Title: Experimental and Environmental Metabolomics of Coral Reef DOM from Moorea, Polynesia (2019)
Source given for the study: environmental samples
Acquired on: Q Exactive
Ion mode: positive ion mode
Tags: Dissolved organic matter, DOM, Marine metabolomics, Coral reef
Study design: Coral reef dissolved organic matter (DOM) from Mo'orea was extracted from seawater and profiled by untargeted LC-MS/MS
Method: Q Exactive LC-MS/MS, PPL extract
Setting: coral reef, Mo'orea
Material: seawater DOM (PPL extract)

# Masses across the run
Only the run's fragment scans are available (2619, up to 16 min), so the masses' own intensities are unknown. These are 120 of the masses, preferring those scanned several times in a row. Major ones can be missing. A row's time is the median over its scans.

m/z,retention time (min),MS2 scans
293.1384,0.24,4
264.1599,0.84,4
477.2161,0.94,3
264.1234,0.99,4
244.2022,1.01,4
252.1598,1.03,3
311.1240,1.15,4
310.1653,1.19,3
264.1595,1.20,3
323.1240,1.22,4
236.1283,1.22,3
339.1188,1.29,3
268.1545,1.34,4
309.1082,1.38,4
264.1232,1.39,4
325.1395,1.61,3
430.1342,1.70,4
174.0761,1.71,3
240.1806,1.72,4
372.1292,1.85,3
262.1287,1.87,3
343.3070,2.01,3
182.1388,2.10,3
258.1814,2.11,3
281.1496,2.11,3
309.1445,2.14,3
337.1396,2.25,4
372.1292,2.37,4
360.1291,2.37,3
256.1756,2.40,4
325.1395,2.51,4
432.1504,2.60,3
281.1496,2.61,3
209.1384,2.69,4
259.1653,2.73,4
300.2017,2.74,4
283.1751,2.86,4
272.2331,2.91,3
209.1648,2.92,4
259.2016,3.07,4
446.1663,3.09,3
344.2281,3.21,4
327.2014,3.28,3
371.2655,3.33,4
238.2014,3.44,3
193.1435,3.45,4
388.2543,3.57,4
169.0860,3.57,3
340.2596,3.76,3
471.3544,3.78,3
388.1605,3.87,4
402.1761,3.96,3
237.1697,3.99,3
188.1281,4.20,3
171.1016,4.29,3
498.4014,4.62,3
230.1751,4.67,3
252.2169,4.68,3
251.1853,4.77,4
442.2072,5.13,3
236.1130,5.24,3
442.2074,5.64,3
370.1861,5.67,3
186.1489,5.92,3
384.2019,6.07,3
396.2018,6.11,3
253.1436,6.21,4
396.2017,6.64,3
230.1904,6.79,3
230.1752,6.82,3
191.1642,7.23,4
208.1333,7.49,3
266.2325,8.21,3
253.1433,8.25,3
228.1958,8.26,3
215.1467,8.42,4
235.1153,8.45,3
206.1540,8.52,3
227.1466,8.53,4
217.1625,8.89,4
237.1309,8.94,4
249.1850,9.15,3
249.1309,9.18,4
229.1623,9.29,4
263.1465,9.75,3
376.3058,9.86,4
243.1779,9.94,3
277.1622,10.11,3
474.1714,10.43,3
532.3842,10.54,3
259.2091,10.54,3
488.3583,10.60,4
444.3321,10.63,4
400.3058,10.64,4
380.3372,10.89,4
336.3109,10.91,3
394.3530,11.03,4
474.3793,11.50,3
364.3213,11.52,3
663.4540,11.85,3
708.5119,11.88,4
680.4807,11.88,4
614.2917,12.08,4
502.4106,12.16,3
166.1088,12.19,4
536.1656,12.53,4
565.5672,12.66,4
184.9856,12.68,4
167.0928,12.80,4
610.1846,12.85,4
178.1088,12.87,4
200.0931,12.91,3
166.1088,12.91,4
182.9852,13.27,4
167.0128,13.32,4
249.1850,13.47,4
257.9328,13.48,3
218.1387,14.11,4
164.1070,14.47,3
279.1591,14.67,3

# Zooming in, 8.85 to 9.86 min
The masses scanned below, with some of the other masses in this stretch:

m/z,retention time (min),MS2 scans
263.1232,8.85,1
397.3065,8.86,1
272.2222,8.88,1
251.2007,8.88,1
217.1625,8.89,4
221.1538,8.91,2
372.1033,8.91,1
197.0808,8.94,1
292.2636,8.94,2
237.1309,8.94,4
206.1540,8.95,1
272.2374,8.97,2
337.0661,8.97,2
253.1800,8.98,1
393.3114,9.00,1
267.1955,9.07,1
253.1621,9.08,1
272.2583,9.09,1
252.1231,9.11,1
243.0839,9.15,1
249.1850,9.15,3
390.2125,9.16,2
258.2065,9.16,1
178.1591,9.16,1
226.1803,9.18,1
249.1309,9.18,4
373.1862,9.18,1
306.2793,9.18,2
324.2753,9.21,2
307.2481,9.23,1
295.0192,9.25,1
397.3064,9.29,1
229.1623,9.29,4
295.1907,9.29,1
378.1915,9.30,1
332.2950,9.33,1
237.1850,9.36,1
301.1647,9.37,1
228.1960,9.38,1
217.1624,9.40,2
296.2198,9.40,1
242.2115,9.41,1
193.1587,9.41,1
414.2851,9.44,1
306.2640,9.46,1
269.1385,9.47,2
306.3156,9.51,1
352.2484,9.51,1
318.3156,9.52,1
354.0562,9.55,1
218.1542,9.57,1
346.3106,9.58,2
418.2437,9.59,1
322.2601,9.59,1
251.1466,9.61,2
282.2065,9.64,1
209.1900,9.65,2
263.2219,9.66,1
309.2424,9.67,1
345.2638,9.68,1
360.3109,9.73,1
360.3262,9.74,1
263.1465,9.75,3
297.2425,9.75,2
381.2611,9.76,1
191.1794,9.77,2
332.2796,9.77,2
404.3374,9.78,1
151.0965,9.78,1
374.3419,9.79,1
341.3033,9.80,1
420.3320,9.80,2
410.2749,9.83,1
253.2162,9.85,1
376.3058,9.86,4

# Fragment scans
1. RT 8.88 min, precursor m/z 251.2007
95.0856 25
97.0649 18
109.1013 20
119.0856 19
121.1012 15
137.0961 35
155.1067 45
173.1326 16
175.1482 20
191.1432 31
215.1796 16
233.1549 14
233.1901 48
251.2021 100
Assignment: The ion is C16H27O2+. Estimated probability 1.00.
Assigned peaks:
m/z 251.2021 C16H27O2+ precursor
m/z 233.1901 C16H25O+ (loss of H2O)
m/z 215.1796 C16H23+ (loss of 2 H2O)
m/z 191.1432 C13H19O+ (loss of C3H8O)
m/z 175.1482 C13H19+ (loss of C3H8O2)
m/z 173.1326 C13H17+
m/z 155.1067 C9H15O2+ (loss of C7H12)
m/z 137.0961 C9H13O+ (loss of C7H14O)
m/z 121.1012 C9H13+ (loss of C7H14O2)
m/z 119.0856 C9H11+ (loss of C7H16O2)
m/z 109.1013 C8H13+ (loss of C8H14O2)
m/z 97.0649 C6H9O+ (loss of C10H18O)
m/z 95.0856 C7H11+ (loss of C9H16O2)

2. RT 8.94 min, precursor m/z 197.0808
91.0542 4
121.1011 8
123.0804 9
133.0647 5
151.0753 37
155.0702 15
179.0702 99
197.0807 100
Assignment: Xanthoxylin, C10H12O4, [M+H]+, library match (level 2). SMILES c1(C(C)=O)c(O)cc(OC)cc1OC.
Assigned peaks:
m/z 197.0807 C10H13O4+ precursor
m/z 179.0702 C10H11O3+ (loss of H2O)
m/z 155.0702 C8H11O3+ (loss of C2H2O)
m/z 151.0753 C9H11O2+ (loss of CH2O2)
m/z 133.0647 C9H9O+ (loss of CH2O2 + H2O)
m/z 123.0804 C8H11O+ (loss of C2H2O3)
m/z 91.0542 C7H7+ (loss of C3H6O4)

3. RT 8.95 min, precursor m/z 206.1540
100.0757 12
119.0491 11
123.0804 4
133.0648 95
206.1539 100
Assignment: C13H20NO+; most likely C13H19NO as [M+H]+. No structure assigned. Estimated probability 0.99.
Assigned peaks:
m/z 206.1539 C13H20NO+ precursor
m/z 133.0648 C9H9O+ (loss of C4H11N)
m/z 119.0491 C8H7O+ (loss of C5H13N)
m/z 100.0757 C5H10NO+ (loss of C8H10)

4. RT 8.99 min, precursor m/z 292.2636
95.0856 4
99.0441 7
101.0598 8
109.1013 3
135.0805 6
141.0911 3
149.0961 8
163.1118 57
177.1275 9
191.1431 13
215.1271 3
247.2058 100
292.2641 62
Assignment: The ion is C19H34NO+. Estimated probability 1.00. Class: Benzene and substituted derivatives.
Assigned peaks:
m/z 292.2641 C19H34NO+ precursor
m/z 247.2058 C17H27O+ (loss of C2H7N)
m/z 191.1431 C13H19O+ (loss of C6H15N)
m/z 177.1275 C12H17O+ (loss of C7H17N)
m/z 163.1118 C11H15O+ (loss of C8H19N)
m/z 149.0961 C10H13O+ (loss of C9H21N)
m/z 135.0805 C9H11O+ (loss of C10H23N)

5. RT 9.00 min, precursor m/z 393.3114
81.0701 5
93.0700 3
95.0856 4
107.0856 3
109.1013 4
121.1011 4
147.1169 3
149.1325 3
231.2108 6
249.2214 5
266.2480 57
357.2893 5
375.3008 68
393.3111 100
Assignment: The ion is C23H41N2O3+. Estimated probability 0.94.
Assigned peaks:
m/z 393.3111 C23H41N2O3+ precursor
m/z 375.3008 C23H39N2O2+ (loss of H2O)
m/z 357.2893 C23H37N2O+ (loss of 2 H2O)
m/z 266.2480 C17H32NO+ (loss of C6H9NO2)
m/z 249.2214 C17H29O+ (loss of C6H12N2O2)
m/z 231.2108 C17H27+ (loss of C6H14N2O3)
m/z 149.1325 C11H17+
m/z 147.1169 C11H15+
m/z 121.1011 C9H13+
m/z 109.1013 C8H13+
m/z 107.0856 C8H11+
m/z 95.0856 C7H11+
m/z 93.0700 C7H9+
m/z 81.0701 C6H9+

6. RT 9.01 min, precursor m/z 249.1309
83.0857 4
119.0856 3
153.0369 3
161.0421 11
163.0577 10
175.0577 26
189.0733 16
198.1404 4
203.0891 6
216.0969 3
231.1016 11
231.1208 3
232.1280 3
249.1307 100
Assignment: The ion is C15H21OS+. Estimated probability 0.91.
Assigned peaks:
m/z 249.1307 C15H21OS+ precursor
m/z 232.1280 C15H20S+•
m/z 231.1208 C15H19S+ (loss of H2O)
m/z 216.0969 C14H16S+•
m/z 203.0891 C13H15S+ (loss of C2H6O)
m/z 198.1404 C15H18+•
m/z 189.0733 C12H13S+ (loss of C3H8O)
m/z 175.0577 C11H11S+ (loss of C4H10O)
m/z 163.0577 C10H11S+ (loss of C5H10O)
m/z 161.0421 C10H9S+ (loss of C5H12O)
m/z 153.0369 C8H9OS+ (loss of C7H12)
m/z 119.0856 C9H11+ (loss of C6H10OS)
m/z 83.0857 C6H11+ (loss of C9H10OS)

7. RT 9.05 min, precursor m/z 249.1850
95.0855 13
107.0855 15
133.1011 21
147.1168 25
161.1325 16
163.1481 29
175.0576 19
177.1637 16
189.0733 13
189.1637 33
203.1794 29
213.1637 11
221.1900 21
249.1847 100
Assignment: The ion is C16H25O2+. Estimated probability 1.00.
Assigned peaks:
m/z 249.1847 C16H25O2+ precursor
m/z 221.1900 C15H25O+ (loss of CO)
m/z 213.1637 C16H21+ (loss of 2 H2O)
m/z 203.1794 C15H23+ (loss of CH2O2)
m/z 189.1637 C14H21+ (loss of C2H4O2)
m/z 177.1637 C13H21+ (loss of C3H4O2)
m/z 163.1481 C12H19+ (loss of C4H6O2)
m/z 161.1325 C12H17+ (loss of C4H8O2)
m/z 147.1168 C11H15+ (loss of C5H10O2)
m/z 133.1011 C10H13+ (loss of C6H12O2)
m/z 107.0855 C8H11+ (loss of C8H14O2)
m/z 95.0855 C7H11+ (loss of C9H14O2)

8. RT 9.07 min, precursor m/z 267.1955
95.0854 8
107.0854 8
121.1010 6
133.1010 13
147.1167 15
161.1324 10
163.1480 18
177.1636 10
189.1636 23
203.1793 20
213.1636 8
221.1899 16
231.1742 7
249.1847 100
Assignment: C16H27O3+; most likely C16H26O3 as [M+H]+. No structure assigned. Estimated probability 0.96.
Assigned peaks:
m/z 249.1847 C16H25O2+ (loss of H2O)
m/z 231.1742 C16H23O+ (loss of 2 H2O)
m/z 221.1899 C15H25O+ (loss of CH2O2)
m/z 213.1636 C16H21+ (loss of 3 H2O)
m/z 203.1793 C15H23+ (loss of CH2O2 + H2O)
m/z 189.1636 C14H21+ (loss of C2H6O3)
m/z 177.1636 C13H21+ (loss of C3H6O3)
m/z 163.1480 C12H19+ (loss of C4H8O3)
m/z 161.1324 C12H17+ (loss of C4H10O3)
m/z 147.1167 C11H15+ (loss of C5H12O3)
m/z 133.1010 C10H13+ (loss of C6H14O3)
m/z 121.1010 C9H13+ (loss of C7H14O3)
m/z 107.0854 C8H11+ (loss of C8H16O3)
m/z 95.0854 C7H11+ (loss of C9H16O3)

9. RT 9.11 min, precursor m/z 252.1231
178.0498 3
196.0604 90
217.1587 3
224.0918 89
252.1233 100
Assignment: The ion is C13H18NO4+. Estimated probability 1.00. Class: Pyridines and derivatives.
Assigned peaks:
m/z 252.1233 C13H18NO4+ precursor
m/z 224.0918 C11H14NO4+ (loss of C2H4)
m/z 196.0604 C9H10NO4+ (loss of C4H8)

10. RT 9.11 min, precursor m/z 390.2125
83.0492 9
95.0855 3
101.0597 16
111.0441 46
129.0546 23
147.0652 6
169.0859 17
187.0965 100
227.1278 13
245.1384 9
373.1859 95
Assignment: The ion is C18H32NO8+. Estimated probability 1.00. Class: Carboxylic acids and derivatives.
Assigned peaks:
m/z 373.1859 C18H29O8+ (loss of NH3)
m/z 245.1384 C12H21O5+ (loss of C6H11NO3)
m/z 227.1278 C12H19O4+ (loss of C6H13NO4)
m/z 187.0965 C9H15O4+
m/z 169.0859 C9H13O3+
m/z 147.0652 C6H11O4+
m/z 129.0546 C6H9O3+
m/z 111.0441 C6H7O2+
m/z 101.0597 C5H9O2+
m/z 83.0492 C5H7O+

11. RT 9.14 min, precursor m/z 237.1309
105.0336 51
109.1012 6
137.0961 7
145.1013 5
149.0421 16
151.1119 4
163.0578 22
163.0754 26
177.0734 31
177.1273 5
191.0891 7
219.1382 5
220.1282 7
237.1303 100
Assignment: The ion is C14H21OS+. Estimated probability 0.90.
Assigned peaks:
m/z 237.1303 C14H21OS+ precursor
m/z 220.1282 C14H20S+•
m/z 191.0891 C12H15S+ (loss of C2H6O)
m/z 177.1273 C12H17O+ (loss of C2H4S)
m/z 177.0734 C11H13S+ (loss of C3H8O)
m/z 163.0578 C10H11S+ (loss of C4H10O)
m/z 151.1119 C10H15O+ (loss of C4H6S)
m/z 149.0421 C9H9S+ (loss of C5H12O)
m/z 145.1013 C11H13+ (loss of C3H8OS)
m/z 137.0961 C9H13O+ (loss of C5H8S)
m/z 109.1012 C8H13+ (loss of C6H8OS)
m/z 105.0336 C7H5O+ (loss of C7H16S)

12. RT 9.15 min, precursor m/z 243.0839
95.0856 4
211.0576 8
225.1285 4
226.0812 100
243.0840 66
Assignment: C15H15OS+; most likely C15H14OS as [M+H]+. No structure assigned. Estimated probability 0.90.
Assigned peaks:
m/z 243.0840 C15H15OS+ precursor
m/z 226.0812 C15H14S+•
m/z 211.0576 C14H11S+ (loss of CH4O)
Ranked candidates for C15H14OS [M+H]+:
9,9-dimethylthioxanthene 10-oxide, CC1(C)c2ccccc2S(=O)c2ccccc21 0.10
2,7-dimethyl-9H-thioxanthene 10-oxide, Cc1ccc2c(c1)Cc1cc(C)ccc1S2=O 0.07
2-ethyl-8-methyldibenzothiophene 5-oxide, CCc1ccc2c(c1)-c1cc(C)ccc1S2=O 0.04
1,2-dimethyl-9H-thioxanthene 10-oxide, Cc1ccc2c(c1C)Cc1ccccc1S2=O 0.04
other 0.75

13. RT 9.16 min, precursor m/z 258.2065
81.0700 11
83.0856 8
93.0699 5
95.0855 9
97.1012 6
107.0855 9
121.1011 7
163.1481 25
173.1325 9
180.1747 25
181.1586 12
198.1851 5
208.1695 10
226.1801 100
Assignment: The ion is C14H28NO3+. Estimated probability 1.00. Class: Fatty Acyls.
Assigned peaks:
m/z 226.1801 C13H24NO2+ (loss of CH4O)
m/z 208.1695 C13H22NO+
m/z 198.1851 C12H24NO+ (loss of C2H4O2)
m/z 181.1586 C12H21O+ (loss of C2H7NO2)
m/z 180.1747 C12H22N+ (loss of C2H6O3)
m/z 173.1325 C13H17+
m/z 163.1481 C12H19+
m/z 121.1011 C9H13+
m/z 107.0855 C8H11+
m/z 97.1012 C7H13+ (loss of C7H15NO3)
m/z 95.0855 C7H11+ (loss of C7H17NO3)
m/z 93.0699 C7H9+
m/z 83.0856 C6H11+ (loss of C8H17NO3)
m/z 81.0700 C6H9+ (loss of C8H19NO3)

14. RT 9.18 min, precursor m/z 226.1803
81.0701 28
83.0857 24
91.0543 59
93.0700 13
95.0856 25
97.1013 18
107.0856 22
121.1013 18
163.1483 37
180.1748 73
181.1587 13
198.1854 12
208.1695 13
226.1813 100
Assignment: Level 3: related to the [M+H-H2O]+ ion of Brassylic acid, O=C(O)CCCCCCCCCCCC(=O)O, with +HN -O (-0.9840 Da). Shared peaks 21, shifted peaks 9. Ion formula C13H24NO2+. Probably O replaced by NH (such as acid to amide); the site is not known. The scaffold is a hypothesis.
Assigned peaks:
m/z 226.1813 C13H24NO2+ precursor
m/z 208.1695 C13H22NO+ (loss of H2O)
m/z 181.1587 C12H21O+ (loss of CH3NO)
m/z 180.1748 C12H22N+ (loss of CH2O2)
m/z 163.1483 C12H19+ (loss of CH5NO2)
m/z 121.1013 C9H13+ (loss of C4H11NO2)
m/z 107.0856 C8H11+ (loss of C5H13NO2)
m/z 97.1013 C7H13+ (loss of C6H11NO2)
m/z 95.0856 C7H11+ (loss of C6H13NO2)
m/z 93.0700 C7H9+ (loss of C6H15NO2)
m/z 91.0543 C7H7+
m/z 83.0857 C6H11+ (loss of C7H13NO2)
m/z 81.0701 C6H9+ (loss of C7H15NO2)

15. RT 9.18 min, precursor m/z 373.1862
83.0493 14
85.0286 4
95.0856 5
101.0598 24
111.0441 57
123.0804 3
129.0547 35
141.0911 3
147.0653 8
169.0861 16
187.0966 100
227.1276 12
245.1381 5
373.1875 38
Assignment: The ion is C18H29O8+. Estimated probability 0.96.
Assigned peaks:
m/z 373.1875 C18H29O8+ precursor
m/z 245.1381 C12H21O5+ (loss of C6H8O3)
m/z 227.1276 C12H19O4+ (loss of C6H10O4)
m/z 187.0966 C9H15O4+ (loss of C9H14O4)
m/z 169.0861 C9H13O3+
m/z 147.0653 C6H11O4+
m/z 129.0547 C6H9O3+
m/z 111.0441 C6H7O2+
m/z 101.0598 C5H9O2+
m/z 95.0856 C7H11+
m/z 83.0493 C5H7O+

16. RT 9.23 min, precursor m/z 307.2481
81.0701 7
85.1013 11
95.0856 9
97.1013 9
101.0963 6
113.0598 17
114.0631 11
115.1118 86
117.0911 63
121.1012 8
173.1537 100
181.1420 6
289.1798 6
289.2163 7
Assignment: C16H35O5+; most likely C16H34O5 as [M+H]+. No structure assigned. Estimated probability 0.98. Class: Organooxygen compounds.
Assigned peaks:
m/z 173.1537 C10H21O2+ (loss of C6H14O3)
m/z 121.1012 C9H13+
m/z 117.0911 C6H13O2+ (loss of C10H22O3)
m/z 115.1118 C7H15O+ (loss of C9H20O4)
m/z 113.0598 C6H9O2+
m/z 101.0963 C6H13O+
m/z 97.1013 C7H13+
m/z 95.0856 C7H11+
m/z 85.1013 C6H13+
m/z 81.0701 C6H9+

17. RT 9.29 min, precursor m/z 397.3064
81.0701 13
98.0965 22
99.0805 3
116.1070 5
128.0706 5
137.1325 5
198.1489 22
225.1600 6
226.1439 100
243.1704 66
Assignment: C22H41N2O4+; most likely C22H40N2O4 as [M+H]+. No structure assigned. Estimated probability 0.87.
Assigned peaks:
m/z 243.1704 C12H23N2O3+ (loss of C10H18O)
m/z 226.1439 C12H20NO3+ (loss of C10H21NO)
m/z 225.1600 C12H21N2O2+ (loss of C10H20O2)
m/z 198.1489 C11H20NO2+ (loss of C11H21NO2)
m/z 137.1325 C10H17+
m/z 128.0706 C6H10NO2+
m/z 116.1070 C6H14NO+
m/z 98.0965 C6H12N+
m/z 81.0701 C6H9+

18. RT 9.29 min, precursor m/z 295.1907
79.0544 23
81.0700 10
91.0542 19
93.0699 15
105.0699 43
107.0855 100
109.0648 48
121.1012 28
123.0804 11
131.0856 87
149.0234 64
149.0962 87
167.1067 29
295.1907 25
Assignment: The ion is C17H27O4+. Estimated probability 1.00.
Assigned peaks:
m/z 295.1907 C17H27O4+ precursor
m/z 167.1067 C10H15O2+ (loss of C7H12O2)
m/z 149.0962 C10H13O+ (loss of C7H14O3)
m/z 149.0234 C8H5O3+
m/z 131.0856 C10H11+ (loss of C7H16O4)
m/z 123.0804 C8H11O+ (loss of C9H16O3)
m/z 121.1012 C9H13+ (loss of C8H14O4)
m/z 109.0648 C7H9O+ (loss of C10H18O3)
m/z 107.0855 C8H11+ (loss of C9H16O4)
m/z 105.0699 C8H9+ (loss of C9H18O4)
m/z 93.0699 C7H9+
m/z 91.0542 C7H7+
m/z 81.0700 C6H9+
m/z 79.0544 C6H7+

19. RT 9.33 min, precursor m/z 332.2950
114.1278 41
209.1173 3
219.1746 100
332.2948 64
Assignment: The ion is C22H38NO+. Estimated probability 1.00.
Assigned peaks:
m/z 332.2948 C22H38NO+ precursor
m/z 219.1746 C15H23O+ (loss of C7H15N)
m/z 114.1278 C7H16N+

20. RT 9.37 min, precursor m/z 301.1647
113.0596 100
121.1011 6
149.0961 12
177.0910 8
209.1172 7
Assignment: C15H25O6+; most likely C15H24O6 as [M+H]+. No structure assigned. Estimated probability 0.88.
Assigned peaks:
m/z 209.1172 C12H17O3+ (loss of C3H8O3)
m/z 149.0961 C10H13O+ (loss of C5H12O5)
m/z 121.1011 C9H13+ (loss of C6H12O6)
m/z 113.0596 C6H9O2+ (loss of C9H16O4)

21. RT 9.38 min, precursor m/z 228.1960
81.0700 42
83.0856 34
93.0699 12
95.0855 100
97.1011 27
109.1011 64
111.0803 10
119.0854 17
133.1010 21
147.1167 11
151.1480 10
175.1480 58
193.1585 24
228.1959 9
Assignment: The ion is C13H26NO2+. Estimated probability 1.00.
Assigned peaks:
m/z 228.1959 C13H26NO2+ precursor
m/z 193.1585 C13H21O+ (loss of H2O + NH3)
m/z 175.1480 C13H19+ (loss of 2 H2O + NH3)
m/z 151.1480 C11H19+ (loss of C2H7NO2)
m/z 147.1167 C11H15+
m/z 133.1010 C10H13+
m/z 119.0854 C9H11+
m/z 111.0803 C7H11O+ (loss of C6H15NO)
m/z 109.1011 C8H13+ (loss of C5H13NO2)
m/z 97.1011 C7H13+ (loss of C6H13NO2)
m/z 95.0855 C7H11+ (loss of C6H15NO2)
m/z 93.0699 C7H9+
m/z 83.0856 C6H11+ (loss of C7H15NO2)
m/z 81.0700 C6H9+ (loss of C7H17NO2)

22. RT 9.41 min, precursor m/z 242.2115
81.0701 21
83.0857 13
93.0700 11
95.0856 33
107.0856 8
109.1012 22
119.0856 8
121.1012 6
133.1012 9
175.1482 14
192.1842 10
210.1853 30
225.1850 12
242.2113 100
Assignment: The ion is C14H28NO2+. Estimated probability 1.00.
Assigned peaks:
m/z 242.2113 C14H28NO2+ precursor
m/z 225.1850 C14H25O2+ (loss of NH3)
m/z 210.1853 C13H24NO+ (loss of CH4O)
m/z 175.1482 C13H19+
m/z 133.1012 C10H13+
m/z 121.1012 C9H13+
m/z 119.0856 C9H11+
m/z 109.1012 C8H13+ (loss of C6H15NO2)
m/z 107.0856 C8H11+
m/z 95.0856 C7H11+ (loss of C7H17NO2)
m/z 93.0700 C7H9+
m/z 83.0857 C6H11+ (loss of C8H17NO2)
m/z 81.0701 C6H9+ (loss of C8H19NO2)

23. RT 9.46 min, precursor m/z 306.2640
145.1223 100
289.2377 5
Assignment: Ion formula probably C16H36NO4+. Estimated probability 0.78.
Assigned peaks:
m/z 289.2377 C16H33O4+ (loss of NH3)
m/z 145.1223 C8H17O2+ (loss of C8H19NO2)

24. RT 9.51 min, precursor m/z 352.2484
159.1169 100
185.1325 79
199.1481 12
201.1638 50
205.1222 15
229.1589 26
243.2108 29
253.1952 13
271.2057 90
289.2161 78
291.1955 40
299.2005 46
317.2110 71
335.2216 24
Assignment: C20H34NO4+; most likely C20H30O4 as [M+NH4]+. No structure assigned. Estimated probability 0.99.
Assigned peaks:
m/z 335.2216 C20H31O4+ (loss of NH3)
m/z 317.2110 C20H29O3+ (loss of H2O + NH3)
m/z 299.2005 C20H27O2+ (loss of 2 H2O + NH3)
m/z 291.1955 C18H27O3+ (loss of C2H7NO)
m/z 289.2161 C19H29O2+ (loss of CH5NO2)
m/z 271.2057 C19H27O+
m/z 253.1952 C19H25+
m/z 243.2108 C18H27+ (loss of C2H7NO4)
m/z 205.1222 C13H17O2+ (loss of C7H17NO2)
m/z 201.1638 C15H21+ (loss of C5H13NO4)
m/z 185.1325 C14H17+
m/z 159.1169 C12H15+ (loss of C8H19NO4)

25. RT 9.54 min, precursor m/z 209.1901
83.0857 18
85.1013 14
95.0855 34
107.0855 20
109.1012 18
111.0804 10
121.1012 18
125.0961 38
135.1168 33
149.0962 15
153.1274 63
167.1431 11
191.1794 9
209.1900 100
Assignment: The ion is C14H25O+. Estimated probability 1.00.
Assigned peaks:
m/z 209.1900 C14H25O+ precursor
m/z 191.1794 C14H23+ (loss of H2O)
m/z 167.1431 C11H19O+ (loss of C3H6)
m/z 153.1274 C10H17O+ (loss of C4H8)
m/z 135.1168 C10H15+ (loss of C4H10O)
m/z 125.0961 C8H13O+ (loss of C6H12)
m/z 121.1012 C9H13+ (loss of C5H12O)
m/z 111.0804 C7H11O+ (loss of C7H14)
m/z 109.1012 C8H13+ (loss of C6H12O)
m/z 107.0855 C8H11+ (loss of C6H14O)
m/z 95.0855 C7H11+ (loss of C7H14O)
m/z 85.1013 C6H13+ (loss of C8H12O)
m/z 83.0857 C6H11+ (loss of C8H14O)

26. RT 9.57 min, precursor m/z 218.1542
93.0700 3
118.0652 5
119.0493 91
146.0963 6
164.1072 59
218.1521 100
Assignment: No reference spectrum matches. Tentative formulas, best first: C14H20NO+, score 0.84. The first would be C14H19NO as [M+H]+. Assuming C14H20NO+: fragments: 164.1072 C10H14NO+, 146.0963 C10H12N+, 119.0493 C8H7O+, 118.0652 C8H8N+.

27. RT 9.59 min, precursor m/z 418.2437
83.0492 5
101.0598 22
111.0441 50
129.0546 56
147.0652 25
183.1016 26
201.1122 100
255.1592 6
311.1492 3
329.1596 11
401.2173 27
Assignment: [M+NH4]+ of C20H32O8. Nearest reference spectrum (AA-BD)2 cylic, C1CCOC(=O)CCCCC(=O)OCCCCOC(=O)CCCCC(=O)OC1; the fit is partial, so an isomer is as likely.
Assigned peaks:
m/z 401.2173 C20H33O8+ (loss of NH3)
m/z 255.1592 C14H23O4+ (loss of C6H13NO4)
m/z 201.1122 C10H17O4+
m/z 183.1016 C10H15O3+
m/z 147.0652 C6H11O4+
m/z 129.0546 C6H9O3+
m/z 111.0441 C6H7O2+
m/z 101.0598 C5H9O2+
m/z 83.0492 C5H7O+

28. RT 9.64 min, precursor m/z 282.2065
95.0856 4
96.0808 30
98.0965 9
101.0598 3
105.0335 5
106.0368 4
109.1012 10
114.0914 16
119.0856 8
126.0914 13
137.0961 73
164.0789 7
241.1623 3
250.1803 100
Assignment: The ion is C16H28NO3+. Estimated probability 0.99.
Assigned peaks:
m/z 250.1803 C15H24NO2+ (loss of CH4O)
m/z 137.0961 C9H13O+ (loss of C7H15NO2)
m/z 126.0914 C7H12NO+ (loss of C9H16O2)
m/z 119.0856 C9H11+ (loss of C7H17NO3)
m/z 114.0914 C6H12NO+ (loss of C10H16O2)
m/z 109.1012 C8H13+ (loss of C8H15NO3)
m/z 105.0335 C7H5O+
m/z 98.0965 C6H12N+ (loss of C10H16O3)
m/z 96.0808 C6H10N+ (loss of C10H18O3)
m/z 95.0856 C7H11+ (loss of C9H17NO3)

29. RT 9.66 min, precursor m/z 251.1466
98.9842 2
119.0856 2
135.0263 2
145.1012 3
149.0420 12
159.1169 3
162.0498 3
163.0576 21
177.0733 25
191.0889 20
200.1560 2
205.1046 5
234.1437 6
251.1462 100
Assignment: The ion is C15H23OS+. Estimated probability 1.00.
Assigned peaks:
m/z 251.1462 C15H23OS+ precursor
m/z 234.1437 C15H22S+•
m/z 205.1046 C13H17S+ (loss of C2H6O)
m/z 191.0889 C12H15S+ (loss of C3H8O)
m/z 177.0733 C11H13S+ (loss of C4H10O)
m/z 163.0576 C10H11S+ (loss of C5H12O)
m/z 162.0498 C10H10S+•
m/z 159.1169 C12H15+ (loss of C3H8OS)
m/z 149.0420 C9H9S+ (loss of C6H14O)
m/z 145.1012 C11H13+ (loss of C4H10OS)
m/z 135.0263 C8H7S+ (loss of C7H16O)
m/z 119.0856 C9H11+ (loss of C6H12OS)

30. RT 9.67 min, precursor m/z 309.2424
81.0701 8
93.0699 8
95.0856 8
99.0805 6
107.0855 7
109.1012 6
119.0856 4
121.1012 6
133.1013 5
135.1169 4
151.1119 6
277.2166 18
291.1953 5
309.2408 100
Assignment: The ion is C19H33O3+. Estimated probability 1.00. Class: Fatty Acyls.
Assigned peaks:
m/z 309.2408 C19H33O3+ precursor
m/z 277.2166 C18H29O2+ (loss of CH4O)
m/z 151.1119 C10H15O+ (loss of C9H18O2)
m/z 135.1169 C10H15+ (loss of C9H18O3)
m/z 133.1013 C10H13+ (loss of C9H20O3)
m/z 121.1012 C9H13+ (loss of C10H20O3)
m/z 119.0856 C9H11+ (loss of C10H22O3)
m/z 109.1012 C8H13+
m/z 107.0855 C8H11+
m/z 99.0805 C6H11O+
m/z 95.0856 C7H11+
m/z 93.0699 C7H9+
m/z 81.0701 C6H9+

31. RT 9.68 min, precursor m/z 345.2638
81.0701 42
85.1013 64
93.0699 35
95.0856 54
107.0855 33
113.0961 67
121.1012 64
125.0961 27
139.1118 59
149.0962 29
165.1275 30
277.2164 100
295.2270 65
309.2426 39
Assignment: Tentatively the lipid FA 18:1;O3 methyl ester (C19H36O5, [M+H]+). Estimated probability 0.54.
Assigned peaks:
m/z 309.2426 C19H33O3+ (loss of 2 H2O)
m/z 295.2270 C18H31O3+
m/z 277.2164 C18H29O2+
m/z 165.1275 C11H17O+
m/z 149.0962 C10H13O+
m/z 139.1118 C9H15O+
m/z 125.0961 C8H13O+
m/z 121.1012 C9H13+
m/z 113.0961 C7H13O+
m/z 107.0855 C8H11+
m/z 95.0856 C7H11+
m/z 93.0699 C7H9+
m/z 85.1013 C6H13+
m/z 81.0701 C6H9+

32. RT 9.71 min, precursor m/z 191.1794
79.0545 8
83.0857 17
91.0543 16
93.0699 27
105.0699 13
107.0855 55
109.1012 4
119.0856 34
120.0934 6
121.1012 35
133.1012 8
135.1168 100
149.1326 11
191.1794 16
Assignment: The ion is C14H23+. Possibly formed in the source. Estimated probability 1.00.
Assigned peaks:
m/z 191.1794 C14H23+ precursor
m/z 149.1326 C11H17+ (loss of C3H6)
m/z 135.1168 C10H15+ (loss of C4H8)
m/z 133.1012 C10H13+ (loss of C4H10)
m/z 121.1012 C9H13+ (loss of C5H10)
m/z 119.0856 C9H11+ (loss of C5H12)
m/z 109.1012 C8H13+ (loss of C6H10)
m/z 107.0855 C8H11+ (loss of C6H12)
m/z 105.0699 C8H9+ (loss of C6H14)
m/z 93.0699 C7H9+ (loss of C7H14)
m/z 91.0543 C7H7+ (loss of C7H16)
m/z 83.0857 C6H11+ (loss of C8H12)
m/z 79.0545 C6H7+ (loss of C8H16)

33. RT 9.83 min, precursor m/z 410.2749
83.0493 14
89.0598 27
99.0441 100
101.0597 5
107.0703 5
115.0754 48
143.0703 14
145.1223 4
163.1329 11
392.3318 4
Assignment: C19H40NO8+; most likely C19H36O8 as [M+NH4]+. No structure assigned. Estimated probability 0.95.
Assigned peaks:
m/z 163.1329 C8H19O3+
m/z 143.0703 C7H11O3+
m/z 115.0754 C6H11O2+
m/z 107.0703 C4H11O3+
m/z 101.0597 C5H9O2+
m/z 99.0441 C5H7O2+
m/z 89.0598 C4H9O2+
m/z 83.0493 C5H7O+

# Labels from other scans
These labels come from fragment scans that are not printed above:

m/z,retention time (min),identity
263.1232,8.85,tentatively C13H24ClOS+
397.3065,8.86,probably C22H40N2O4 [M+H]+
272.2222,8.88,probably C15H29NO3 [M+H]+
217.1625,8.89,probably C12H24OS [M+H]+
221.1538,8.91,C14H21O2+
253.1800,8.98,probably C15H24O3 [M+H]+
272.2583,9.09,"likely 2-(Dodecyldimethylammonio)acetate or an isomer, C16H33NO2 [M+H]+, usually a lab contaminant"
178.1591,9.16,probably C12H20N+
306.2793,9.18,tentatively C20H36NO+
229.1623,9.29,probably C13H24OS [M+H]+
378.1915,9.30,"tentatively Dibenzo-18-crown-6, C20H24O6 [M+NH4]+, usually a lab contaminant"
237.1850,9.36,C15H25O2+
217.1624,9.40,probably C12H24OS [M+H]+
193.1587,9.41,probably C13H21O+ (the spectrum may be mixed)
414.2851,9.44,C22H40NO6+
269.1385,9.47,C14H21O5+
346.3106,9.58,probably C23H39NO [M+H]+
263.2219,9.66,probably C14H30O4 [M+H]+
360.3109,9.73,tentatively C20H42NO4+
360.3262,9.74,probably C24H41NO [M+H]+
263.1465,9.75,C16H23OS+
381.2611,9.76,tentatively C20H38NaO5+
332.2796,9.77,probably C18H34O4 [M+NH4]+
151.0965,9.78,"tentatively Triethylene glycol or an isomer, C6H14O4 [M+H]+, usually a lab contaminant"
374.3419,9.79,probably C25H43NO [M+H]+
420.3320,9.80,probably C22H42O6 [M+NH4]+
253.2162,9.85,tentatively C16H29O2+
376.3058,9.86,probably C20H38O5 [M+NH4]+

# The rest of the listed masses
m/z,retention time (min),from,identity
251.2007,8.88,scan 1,C16H27O2+
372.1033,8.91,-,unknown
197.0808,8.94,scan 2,"putatively Xanthoxylin, C10H12O4 [M+H]+"
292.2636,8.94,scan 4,C19H34NO+
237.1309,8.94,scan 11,C14H21OS+
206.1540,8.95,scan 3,probably C13H19NO [M+H]+
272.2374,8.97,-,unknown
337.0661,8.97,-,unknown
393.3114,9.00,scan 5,C23H41N2O3+
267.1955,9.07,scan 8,probably C16H26O3 [M+H]+
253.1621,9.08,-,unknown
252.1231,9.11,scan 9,C13H18NO4+
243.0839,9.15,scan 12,probably C15H14OS [M+H]+
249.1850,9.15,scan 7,C16H25O2+
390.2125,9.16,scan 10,C18H32NO8+
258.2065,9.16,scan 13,C14H28NO3+
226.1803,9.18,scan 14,C13H24NO2+
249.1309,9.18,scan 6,C15H21OS+
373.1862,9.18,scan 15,C18H29O8+
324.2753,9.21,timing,probably [M+NH4]+ of the molecule that gives 307.2481 (C16H34O5)
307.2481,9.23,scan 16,probably C16H34O5 [M+H]+
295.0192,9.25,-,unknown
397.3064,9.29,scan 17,probably C22H40N2O4 [M+H]+
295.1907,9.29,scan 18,C17H27O4+
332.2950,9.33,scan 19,C22H38NO+
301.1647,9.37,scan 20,probably C15H24O6 [M+H]+
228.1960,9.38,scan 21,C13H26NO2+
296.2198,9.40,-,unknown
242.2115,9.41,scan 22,C14H28NO2+
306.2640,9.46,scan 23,tentatively C16H36NO4+
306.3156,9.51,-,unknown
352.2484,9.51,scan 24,probably C20H30O4 [M+NH4]+
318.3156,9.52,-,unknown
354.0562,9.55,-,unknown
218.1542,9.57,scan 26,unknown
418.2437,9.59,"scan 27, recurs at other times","tentatively (AA-BD)2 cylic or an isomer, C20H32O8 [M+NH4]+, usually a lab contaminant (perhaps background, or a peak's tail)"
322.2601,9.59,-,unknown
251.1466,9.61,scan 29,C15H23OS+
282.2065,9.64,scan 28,C16H28NO3+
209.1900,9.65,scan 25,C14H25O+
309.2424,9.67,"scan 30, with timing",probably [M+H-2H2O]+ of the molecule that gives 345.2638 (tentatively FA 18:1;O3 methyl ester)
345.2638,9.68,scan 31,"tentatively FA 18:1;O3 methyl ester, C19H36O5 [M+H]+"
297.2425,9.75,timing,probably [M+H-H2O]+ of the molecule that gives 332.2796 (C18H34O4)
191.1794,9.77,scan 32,C14H23+
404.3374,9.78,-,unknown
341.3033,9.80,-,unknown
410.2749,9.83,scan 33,probably C19H36O8 [M+NH4]+

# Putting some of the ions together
- At 9.23 min, 2 masses probably come from one molecule, C16H34O5: 307.2481 [M+H]+ and 324.2753 [M+NH4]+.
- At 9.68 min, 2 masses probably come from one molecule, tentatively FA 18:1;O3 methyl ester (C19H36O5): 345.2638 [M+H]+ and 309.2424 [M+H-2H2O]+.
- At 9.77 min, 2 masses probably come from one molecule, C18H34O4: 332.2796 [M+NH4]+ and 297.2425 [M+H-H2O]+.